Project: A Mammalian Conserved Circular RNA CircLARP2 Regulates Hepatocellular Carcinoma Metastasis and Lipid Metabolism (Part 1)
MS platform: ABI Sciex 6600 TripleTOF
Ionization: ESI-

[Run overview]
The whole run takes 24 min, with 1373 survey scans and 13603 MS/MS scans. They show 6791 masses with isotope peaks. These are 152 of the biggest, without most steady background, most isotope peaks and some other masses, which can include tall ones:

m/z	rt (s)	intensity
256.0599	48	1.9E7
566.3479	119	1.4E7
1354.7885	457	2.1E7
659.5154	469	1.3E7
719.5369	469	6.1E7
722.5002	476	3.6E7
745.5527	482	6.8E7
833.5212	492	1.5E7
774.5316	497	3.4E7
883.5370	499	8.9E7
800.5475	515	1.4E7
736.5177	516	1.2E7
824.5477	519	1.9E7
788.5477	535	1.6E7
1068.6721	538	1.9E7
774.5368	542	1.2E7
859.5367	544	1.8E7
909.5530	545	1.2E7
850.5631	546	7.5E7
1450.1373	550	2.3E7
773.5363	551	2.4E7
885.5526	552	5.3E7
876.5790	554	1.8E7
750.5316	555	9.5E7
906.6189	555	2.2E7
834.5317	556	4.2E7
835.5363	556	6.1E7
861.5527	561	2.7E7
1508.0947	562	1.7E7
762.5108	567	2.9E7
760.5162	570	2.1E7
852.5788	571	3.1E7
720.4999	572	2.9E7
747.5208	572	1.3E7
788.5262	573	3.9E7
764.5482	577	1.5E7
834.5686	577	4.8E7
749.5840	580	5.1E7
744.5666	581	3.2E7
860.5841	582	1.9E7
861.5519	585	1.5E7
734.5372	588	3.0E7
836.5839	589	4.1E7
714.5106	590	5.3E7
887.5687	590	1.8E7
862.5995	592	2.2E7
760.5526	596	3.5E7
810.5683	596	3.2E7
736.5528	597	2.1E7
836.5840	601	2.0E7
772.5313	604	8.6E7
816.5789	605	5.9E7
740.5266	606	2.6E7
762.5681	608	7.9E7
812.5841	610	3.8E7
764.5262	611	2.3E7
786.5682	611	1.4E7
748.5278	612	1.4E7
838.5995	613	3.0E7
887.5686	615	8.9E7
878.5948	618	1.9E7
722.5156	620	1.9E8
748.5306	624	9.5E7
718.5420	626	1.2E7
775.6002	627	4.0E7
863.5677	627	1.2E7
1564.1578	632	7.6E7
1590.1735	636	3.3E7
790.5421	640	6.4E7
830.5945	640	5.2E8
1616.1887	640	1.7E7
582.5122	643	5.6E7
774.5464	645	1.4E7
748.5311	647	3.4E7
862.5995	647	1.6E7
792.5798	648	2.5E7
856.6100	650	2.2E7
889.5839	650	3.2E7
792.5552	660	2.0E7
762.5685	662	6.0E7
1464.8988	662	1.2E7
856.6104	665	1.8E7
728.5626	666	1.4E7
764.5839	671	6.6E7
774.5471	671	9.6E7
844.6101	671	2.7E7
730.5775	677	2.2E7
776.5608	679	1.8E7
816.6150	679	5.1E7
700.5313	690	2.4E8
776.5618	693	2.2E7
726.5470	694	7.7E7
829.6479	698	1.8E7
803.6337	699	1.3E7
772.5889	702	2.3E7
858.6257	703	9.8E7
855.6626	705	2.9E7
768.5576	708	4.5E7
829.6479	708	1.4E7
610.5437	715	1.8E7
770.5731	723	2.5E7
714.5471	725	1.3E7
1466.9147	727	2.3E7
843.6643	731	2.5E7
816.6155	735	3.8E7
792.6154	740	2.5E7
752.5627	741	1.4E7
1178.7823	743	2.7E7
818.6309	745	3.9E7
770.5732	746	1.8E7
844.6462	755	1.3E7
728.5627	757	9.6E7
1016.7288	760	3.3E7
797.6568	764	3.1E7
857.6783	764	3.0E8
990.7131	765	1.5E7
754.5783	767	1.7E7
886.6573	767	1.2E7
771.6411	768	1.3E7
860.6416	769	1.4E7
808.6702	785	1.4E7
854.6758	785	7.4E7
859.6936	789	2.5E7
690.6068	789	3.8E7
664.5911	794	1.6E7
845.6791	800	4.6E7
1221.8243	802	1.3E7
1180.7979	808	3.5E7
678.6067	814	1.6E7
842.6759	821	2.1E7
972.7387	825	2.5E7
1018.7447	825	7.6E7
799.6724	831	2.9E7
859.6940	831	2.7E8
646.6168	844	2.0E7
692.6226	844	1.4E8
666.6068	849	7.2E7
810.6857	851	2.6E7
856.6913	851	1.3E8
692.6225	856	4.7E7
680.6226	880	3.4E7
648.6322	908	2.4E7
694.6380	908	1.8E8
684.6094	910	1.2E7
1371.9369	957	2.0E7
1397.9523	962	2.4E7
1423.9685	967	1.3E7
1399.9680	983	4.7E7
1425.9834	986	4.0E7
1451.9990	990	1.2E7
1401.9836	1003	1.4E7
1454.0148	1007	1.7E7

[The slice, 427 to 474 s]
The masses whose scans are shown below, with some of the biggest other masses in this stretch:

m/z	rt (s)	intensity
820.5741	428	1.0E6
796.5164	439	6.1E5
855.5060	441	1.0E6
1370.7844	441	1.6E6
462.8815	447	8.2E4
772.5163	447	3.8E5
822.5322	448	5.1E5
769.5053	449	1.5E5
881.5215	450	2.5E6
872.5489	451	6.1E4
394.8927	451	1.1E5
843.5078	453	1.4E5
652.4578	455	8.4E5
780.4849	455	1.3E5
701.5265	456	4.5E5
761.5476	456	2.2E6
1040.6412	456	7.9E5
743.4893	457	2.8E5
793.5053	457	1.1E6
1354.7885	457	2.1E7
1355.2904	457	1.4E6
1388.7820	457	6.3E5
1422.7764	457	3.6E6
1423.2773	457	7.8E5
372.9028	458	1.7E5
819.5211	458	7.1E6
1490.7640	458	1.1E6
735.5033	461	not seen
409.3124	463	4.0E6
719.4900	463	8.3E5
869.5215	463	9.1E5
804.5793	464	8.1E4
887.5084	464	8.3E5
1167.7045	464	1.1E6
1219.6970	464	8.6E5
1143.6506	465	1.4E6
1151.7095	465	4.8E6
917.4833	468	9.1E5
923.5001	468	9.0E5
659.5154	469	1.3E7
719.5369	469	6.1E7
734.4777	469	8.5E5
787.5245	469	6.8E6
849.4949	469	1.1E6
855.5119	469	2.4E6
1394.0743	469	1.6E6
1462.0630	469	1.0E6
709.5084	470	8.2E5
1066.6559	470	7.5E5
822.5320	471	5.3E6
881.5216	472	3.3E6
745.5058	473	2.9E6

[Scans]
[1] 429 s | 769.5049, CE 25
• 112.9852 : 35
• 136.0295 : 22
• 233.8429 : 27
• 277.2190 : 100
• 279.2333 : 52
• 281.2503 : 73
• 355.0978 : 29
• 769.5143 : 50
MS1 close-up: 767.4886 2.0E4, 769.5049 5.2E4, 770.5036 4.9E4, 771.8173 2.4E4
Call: Ion C42H74O10P-, likely [M-H]- of C42H75O10P; structure open. Likely class: Glycerophospholipids.
Peak assignments:
277.2190 C18H29O2-
279.2333 C18H31O2-
281.2503 C18H33O2-

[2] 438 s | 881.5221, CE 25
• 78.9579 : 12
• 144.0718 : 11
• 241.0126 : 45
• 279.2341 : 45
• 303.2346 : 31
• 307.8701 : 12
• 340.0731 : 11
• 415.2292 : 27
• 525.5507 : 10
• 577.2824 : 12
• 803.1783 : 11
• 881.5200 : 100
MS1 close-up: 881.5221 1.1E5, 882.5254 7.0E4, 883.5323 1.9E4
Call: The fragments point to phosphatidylinositol: PI 18:2_20:4, C47H79O13P, [M-H]-.
Peak assignments:
241.0126 C6H10O8P-
279.2341 C18H31O2-
303.2346 C20H31O2-
340.0731 C15H17O7P-•
415.2292 C28H31O3-
881.5200 C47H78O13P- (precursor)

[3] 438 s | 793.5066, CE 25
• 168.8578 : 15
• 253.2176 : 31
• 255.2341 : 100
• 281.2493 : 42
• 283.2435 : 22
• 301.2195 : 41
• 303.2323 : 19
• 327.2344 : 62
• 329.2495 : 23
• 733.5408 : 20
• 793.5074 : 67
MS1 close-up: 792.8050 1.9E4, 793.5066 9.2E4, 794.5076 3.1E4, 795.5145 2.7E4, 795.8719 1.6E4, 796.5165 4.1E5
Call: The ion is C44H74O10P-. Likely class: Glycerophospholipids.
Peak assignments:
253.2176 C16H29O2-
255.2341 C16H31O2-
281.2493 C18H33O2-
283.2435 C21H31-
327.2344 C22H31O2-
329.2495 C22H33O2-
793.5074 C44H74O10P- (precursor)

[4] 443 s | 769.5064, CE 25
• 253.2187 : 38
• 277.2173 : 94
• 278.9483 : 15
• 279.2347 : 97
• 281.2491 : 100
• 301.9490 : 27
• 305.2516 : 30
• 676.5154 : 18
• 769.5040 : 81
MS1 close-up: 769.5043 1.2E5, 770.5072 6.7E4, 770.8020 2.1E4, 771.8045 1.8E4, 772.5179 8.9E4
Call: Ion C42H74O10P-, likely [M-H]- of C42H75O10P; structure open. Likely class: Glycerophospholipids.
Peak assignments:
253.2187 C16H29O2-
277.2173 C18H29O2-
279.2347 C18H31O2-
281.2491 C18H33O2-
769.5040 C42H74O10P- (precursor)

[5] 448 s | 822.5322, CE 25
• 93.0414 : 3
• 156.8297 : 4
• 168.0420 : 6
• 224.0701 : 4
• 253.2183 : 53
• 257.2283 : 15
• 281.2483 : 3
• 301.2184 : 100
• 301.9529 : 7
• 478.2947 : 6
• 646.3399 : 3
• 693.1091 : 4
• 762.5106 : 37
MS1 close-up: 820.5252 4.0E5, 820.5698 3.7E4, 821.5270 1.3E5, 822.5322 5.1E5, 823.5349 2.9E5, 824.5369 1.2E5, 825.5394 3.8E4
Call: Lipid: PC 16:1_20:5 (C44H76NO8P, [M+HCOO]-). Chain lengths come from the fragments; sn-positions and double-bond positions are open.
Peak assignments:
253.2183 C16H29O2-
257.2283 C19H29-
301.2184 C20H29O2-
478.2947 C23H45NO7P-
762.5106 C43H73NO8P-

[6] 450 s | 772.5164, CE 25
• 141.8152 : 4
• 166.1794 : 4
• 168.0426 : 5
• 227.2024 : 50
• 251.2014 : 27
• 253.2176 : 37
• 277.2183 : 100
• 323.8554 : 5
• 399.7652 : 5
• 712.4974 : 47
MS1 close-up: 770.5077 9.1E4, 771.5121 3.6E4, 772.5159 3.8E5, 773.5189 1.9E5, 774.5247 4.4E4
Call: phosphatidylcholine; PC 32:3; C40H74NO8P; [M+HCOO]-.
Peak assignments:
168.0426 C4H11NO4P-
227.2024 C14H27O2-
251.2014 C16H27O2-
253.2176 C16H29O2-
277.2183 C18H29O2-

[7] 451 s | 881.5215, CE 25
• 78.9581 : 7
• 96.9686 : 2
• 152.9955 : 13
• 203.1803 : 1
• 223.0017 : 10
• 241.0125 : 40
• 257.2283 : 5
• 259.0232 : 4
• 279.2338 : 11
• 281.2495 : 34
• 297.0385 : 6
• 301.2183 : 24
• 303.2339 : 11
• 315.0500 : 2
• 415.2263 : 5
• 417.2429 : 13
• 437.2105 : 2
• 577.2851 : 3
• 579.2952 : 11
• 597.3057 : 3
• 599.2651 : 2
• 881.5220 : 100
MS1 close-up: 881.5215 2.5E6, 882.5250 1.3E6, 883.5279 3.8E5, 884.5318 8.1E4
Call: phosphatidylinositol; PI 38:6; C47H79O13P; [M-H]-. Only the total of carbons and double bonds is known.
Peak assignments:
152.9955 C3H6O5P-
223.0017 C6H8O7P-
241.0125 C6H10O8P-
257.2283 C19H29-
259.0232 C6H12O9P-
279.2338 C18H31O2-
281.2495 C18H33O2-
297.0385 C9H14O9P-
301.2183 C20H29O2-
303.2339 C20H31O2-
315.0500 C9H16O10P-
415.2263 C21H36O6P-
417.2429 C21H38O6P-
437.2105 C23H34O6P-
579.2952 C27H48O11P-
597.3057 C27H50O12P-
599.2651 C29H44O11P-
881.5220 C47H78O13P- (precursor)

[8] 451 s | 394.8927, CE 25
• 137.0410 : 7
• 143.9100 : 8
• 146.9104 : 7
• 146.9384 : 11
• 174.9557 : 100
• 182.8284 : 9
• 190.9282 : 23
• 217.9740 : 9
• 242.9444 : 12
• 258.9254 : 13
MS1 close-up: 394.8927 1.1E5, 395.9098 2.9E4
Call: Reads as inorganic or metal-containing ion.

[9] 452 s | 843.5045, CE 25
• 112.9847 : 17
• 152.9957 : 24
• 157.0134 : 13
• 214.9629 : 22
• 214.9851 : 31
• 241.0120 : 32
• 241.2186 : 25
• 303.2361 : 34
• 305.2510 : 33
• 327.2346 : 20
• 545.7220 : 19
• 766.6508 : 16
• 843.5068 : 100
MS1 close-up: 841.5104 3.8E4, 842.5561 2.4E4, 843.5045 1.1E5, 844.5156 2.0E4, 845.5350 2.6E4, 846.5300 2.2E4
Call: The ion is C44H76O13P-. A better scan would help confirm this.

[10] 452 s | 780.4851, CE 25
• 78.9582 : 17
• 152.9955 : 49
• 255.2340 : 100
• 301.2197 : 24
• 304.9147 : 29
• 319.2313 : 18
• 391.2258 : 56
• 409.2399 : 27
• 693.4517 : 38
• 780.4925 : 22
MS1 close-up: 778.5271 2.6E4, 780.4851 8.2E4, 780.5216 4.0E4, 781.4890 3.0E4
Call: [M-H]- of PS 16:0_20:5, C42H72NO10P (rule-based lipid annotation).
Peak assignments:
152.9955 C3H6O5P-
255.2340 C16H31O2-
319.2313 C23H29N-•
391.2258 C19H36O6P-
409.2399 C26H33O4-
693.4517 C39H66O8P-
780.4925 C42H71NO10P- (precursor)

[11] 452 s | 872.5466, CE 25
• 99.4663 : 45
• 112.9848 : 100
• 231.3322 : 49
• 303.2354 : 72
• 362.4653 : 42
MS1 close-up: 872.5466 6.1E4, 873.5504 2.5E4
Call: Tentative composition C49H79NO10P-. A better scan would help confirm this. Some main peaks are unassigned, so the spectrum may be mixed.

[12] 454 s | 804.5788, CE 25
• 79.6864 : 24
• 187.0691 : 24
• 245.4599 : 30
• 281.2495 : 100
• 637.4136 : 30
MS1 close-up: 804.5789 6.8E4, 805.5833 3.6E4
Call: Tentatively the lipid PC 34:1 (C42H82NO8P, [M+HCOO]-).
Peak assignments:
281.2495 C18H33O2-

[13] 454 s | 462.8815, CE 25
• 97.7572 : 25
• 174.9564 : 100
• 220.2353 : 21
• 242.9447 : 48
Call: Reads as inorganic or metal-containing ion. A better scan would help confirm this.

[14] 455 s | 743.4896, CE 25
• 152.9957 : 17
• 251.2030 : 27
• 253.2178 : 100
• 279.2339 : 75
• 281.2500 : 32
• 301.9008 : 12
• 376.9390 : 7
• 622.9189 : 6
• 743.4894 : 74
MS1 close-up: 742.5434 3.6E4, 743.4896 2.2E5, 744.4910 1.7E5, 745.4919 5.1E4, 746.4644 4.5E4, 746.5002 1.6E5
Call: phosphatidylglycerol (or its isomer BMP); PG 34:3; C40H73O10P; [M-H]-.
Peak assignments:
152.9957 C3H6O5P-
251.2030 C16H27O2-
253.2178 C16H29O2-
279.2339 C18H31O2-
281.2500 C18H33O2-
743.4894 C40H72O10P- (precursor)

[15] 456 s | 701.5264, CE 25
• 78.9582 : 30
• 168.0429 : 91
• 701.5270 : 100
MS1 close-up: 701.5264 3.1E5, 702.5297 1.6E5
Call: The ion is C38H74N2O7P-. This ion alone may not settle the call.
Peak assignments:
168.0429 C4H11NO4P-
701.5270 C38H74N2O7P- (precursor)

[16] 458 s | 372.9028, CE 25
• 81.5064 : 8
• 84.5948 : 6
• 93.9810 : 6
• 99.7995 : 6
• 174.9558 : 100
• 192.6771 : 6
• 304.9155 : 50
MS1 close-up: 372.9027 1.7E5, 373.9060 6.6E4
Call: Reads as inorganic or metal-containing ion. A better scan would help confirm this.

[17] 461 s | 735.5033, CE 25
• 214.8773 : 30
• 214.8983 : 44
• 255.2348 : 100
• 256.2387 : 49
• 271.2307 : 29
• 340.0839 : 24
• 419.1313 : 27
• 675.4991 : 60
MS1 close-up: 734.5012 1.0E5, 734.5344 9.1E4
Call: Tentative composition C38H73NO10P-. What was isolated is the M+1 isotope of that ion.

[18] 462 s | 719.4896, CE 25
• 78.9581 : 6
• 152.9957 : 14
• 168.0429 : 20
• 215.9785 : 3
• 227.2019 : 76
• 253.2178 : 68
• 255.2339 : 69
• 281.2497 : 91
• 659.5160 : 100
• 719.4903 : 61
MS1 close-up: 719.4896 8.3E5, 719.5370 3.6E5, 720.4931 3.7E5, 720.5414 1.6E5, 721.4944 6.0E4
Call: [M-H]- of PG 32:1, C38H73O10P (rule-based lipid annotation).
Peak assignments:
152.9957 C3H6O5P-
168.0429 C8H8O4-•
227.2019 C14H27O2-
253.2178 C16H29O2-
255.2339 C16H31O2-
281.2497 C18H33O2-
719.4903 C38H72O10P- (precursor)

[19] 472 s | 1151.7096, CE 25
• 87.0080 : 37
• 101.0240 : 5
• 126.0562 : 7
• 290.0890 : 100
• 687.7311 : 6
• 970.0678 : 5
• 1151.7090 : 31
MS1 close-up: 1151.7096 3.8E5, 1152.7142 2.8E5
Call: Ion C57H103N2O21-, likely [M-H]- of C57H104N2O21; structure open. Likely class: Sphingolipids.
Peak assignments:
101.0240 C4H5O3-
126.0562 C6H8NO2-
290.0890 C11H16NO8-
1151.7090 C57H103N2O21- (precursor)

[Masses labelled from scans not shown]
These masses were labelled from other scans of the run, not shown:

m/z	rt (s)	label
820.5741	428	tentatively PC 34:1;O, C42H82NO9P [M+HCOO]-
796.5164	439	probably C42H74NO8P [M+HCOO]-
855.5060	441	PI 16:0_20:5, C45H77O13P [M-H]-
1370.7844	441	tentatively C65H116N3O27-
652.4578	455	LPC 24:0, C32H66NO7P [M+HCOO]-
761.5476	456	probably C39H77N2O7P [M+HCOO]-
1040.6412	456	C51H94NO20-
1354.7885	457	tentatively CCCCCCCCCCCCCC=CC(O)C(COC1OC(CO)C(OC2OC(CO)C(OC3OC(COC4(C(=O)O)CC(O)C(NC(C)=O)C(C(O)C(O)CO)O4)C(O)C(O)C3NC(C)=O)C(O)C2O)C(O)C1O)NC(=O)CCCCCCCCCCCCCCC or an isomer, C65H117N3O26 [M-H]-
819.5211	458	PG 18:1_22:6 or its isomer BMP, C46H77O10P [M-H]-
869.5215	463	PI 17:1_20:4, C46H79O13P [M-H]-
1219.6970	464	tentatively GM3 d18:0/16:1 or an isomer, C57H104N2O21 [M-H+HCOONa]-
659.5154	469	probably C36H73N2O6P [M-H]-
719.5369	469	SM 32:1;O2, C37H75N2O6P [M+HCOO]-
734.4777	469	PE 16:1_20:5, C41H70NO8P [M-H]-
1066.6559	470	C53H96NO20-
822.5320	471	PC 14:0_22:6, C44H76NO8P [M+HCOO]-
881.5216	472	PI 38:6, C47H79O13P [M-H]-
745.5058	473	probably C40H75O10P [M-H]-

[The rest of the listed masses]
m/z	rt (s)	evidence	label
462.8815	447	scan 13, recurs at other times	probably an inorganic or metal-containing ion (perhaps background, or a peak's tail)
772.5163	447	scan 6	PC 32:3, C40H74NO8P [M+HCOO]-
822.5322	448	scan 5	PC 16:1_20:5, C44H76NO8P [M+HCOO]-
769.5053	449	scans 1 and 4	probably C42H75O10P [M-H]-
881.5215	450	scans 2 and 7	PI 18:2_20:4, C47H79O13P [M-H]-
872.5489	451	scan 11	tentatively C49H79NO10P- (the spectrum may be mixed)
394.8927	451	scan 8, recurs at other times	probably an inorganic or metal-containing ion (perhaps background, or a peak's tail)
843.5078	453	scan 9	probably C44H76O13P-
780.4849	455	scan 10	PS 16:0_20:5, C42H72NO10P [M-H]-
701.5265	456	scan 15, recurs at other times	probably C38H74N2O7P- (perhaps background, or a peak's tail)
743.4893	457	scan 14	PG 34:3 or its isomer BMP, C40H73O10P [M-H]-
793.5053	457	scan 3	C44H74O10P-
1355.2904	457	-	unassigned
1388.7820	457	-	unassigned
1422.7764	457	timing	probably [M-H+HCOONa]- of the molecule that gives 1354.7885 (C65H117N3O26)
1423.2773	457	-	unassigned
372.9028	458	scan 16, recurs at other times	probably an inorganic or metal-containing ion (perhaps background, or a peak's tail)
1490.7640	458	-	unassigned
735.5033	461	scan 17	perhaps an isotope peak of C38H73NO10P- (not in the survey scan, so doubtful)
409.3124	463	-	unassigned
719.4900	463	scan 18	PG 32:1 or its isomer BMP, C38H73O10P [M-H]-
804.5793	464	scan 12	tentatively PC 34:1, C42H82NO8P [M+HCOO]-
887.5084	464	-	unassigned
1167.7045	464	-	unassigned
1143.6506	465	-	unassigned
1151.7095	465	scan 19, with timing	probably [M-H]- of the molecule that gives 1219.6970 (tentatively GM3 d18:0/16:1 or an isomer)
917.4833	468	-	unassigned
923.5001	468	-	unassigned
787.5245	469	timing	probably [M+HCOO+HCOONa]- of the molecule that gives 719.5369 (SM 32:1;O2)
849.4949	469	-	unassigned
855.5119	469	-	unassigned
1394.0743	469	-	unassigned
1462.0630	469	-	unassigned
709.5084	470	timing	probably [M+Cl]- of the molecule that gives 719.5369 (SM 32:1;O2)

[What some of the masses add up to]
- At 457 s, 2 masses probably come from one molecule, tentatively CCCCCCCCCCCCCC=CC(O)C(COC1OC(CO)C(OC2OC(CO)C(OC3OC(COC4(C(=O)O)CC(O)C(NC(C)=O)C(C(O)C(O)CO)O4)C(O)C(O)C3NC(C)=O)C(O)C2O)C(O)C1O)NC(=O)CCCCCCCCCCCCCCC or an isomer (C65H117N3O26): 1354.7885 [M-H]- and 1422.7764 [M-H+HCOONa]-.
- At 464 s, 2 masses probably come from one molecule, tentatively GM3 d18:0/16:1 or an isomer (C57H104N2O21): 1219.6970 [M-H+HCOONa]- and 1151.7095 [M-H]-.
- At 469 s, 3 masses probably come from one molecule, SM 32:1;O2 (C37H75N2O6P): 719.5369 [M+HCOO]-, 709.5084 [M+Cl]- and 787.5245 [M+HCOO+HCOONa]-.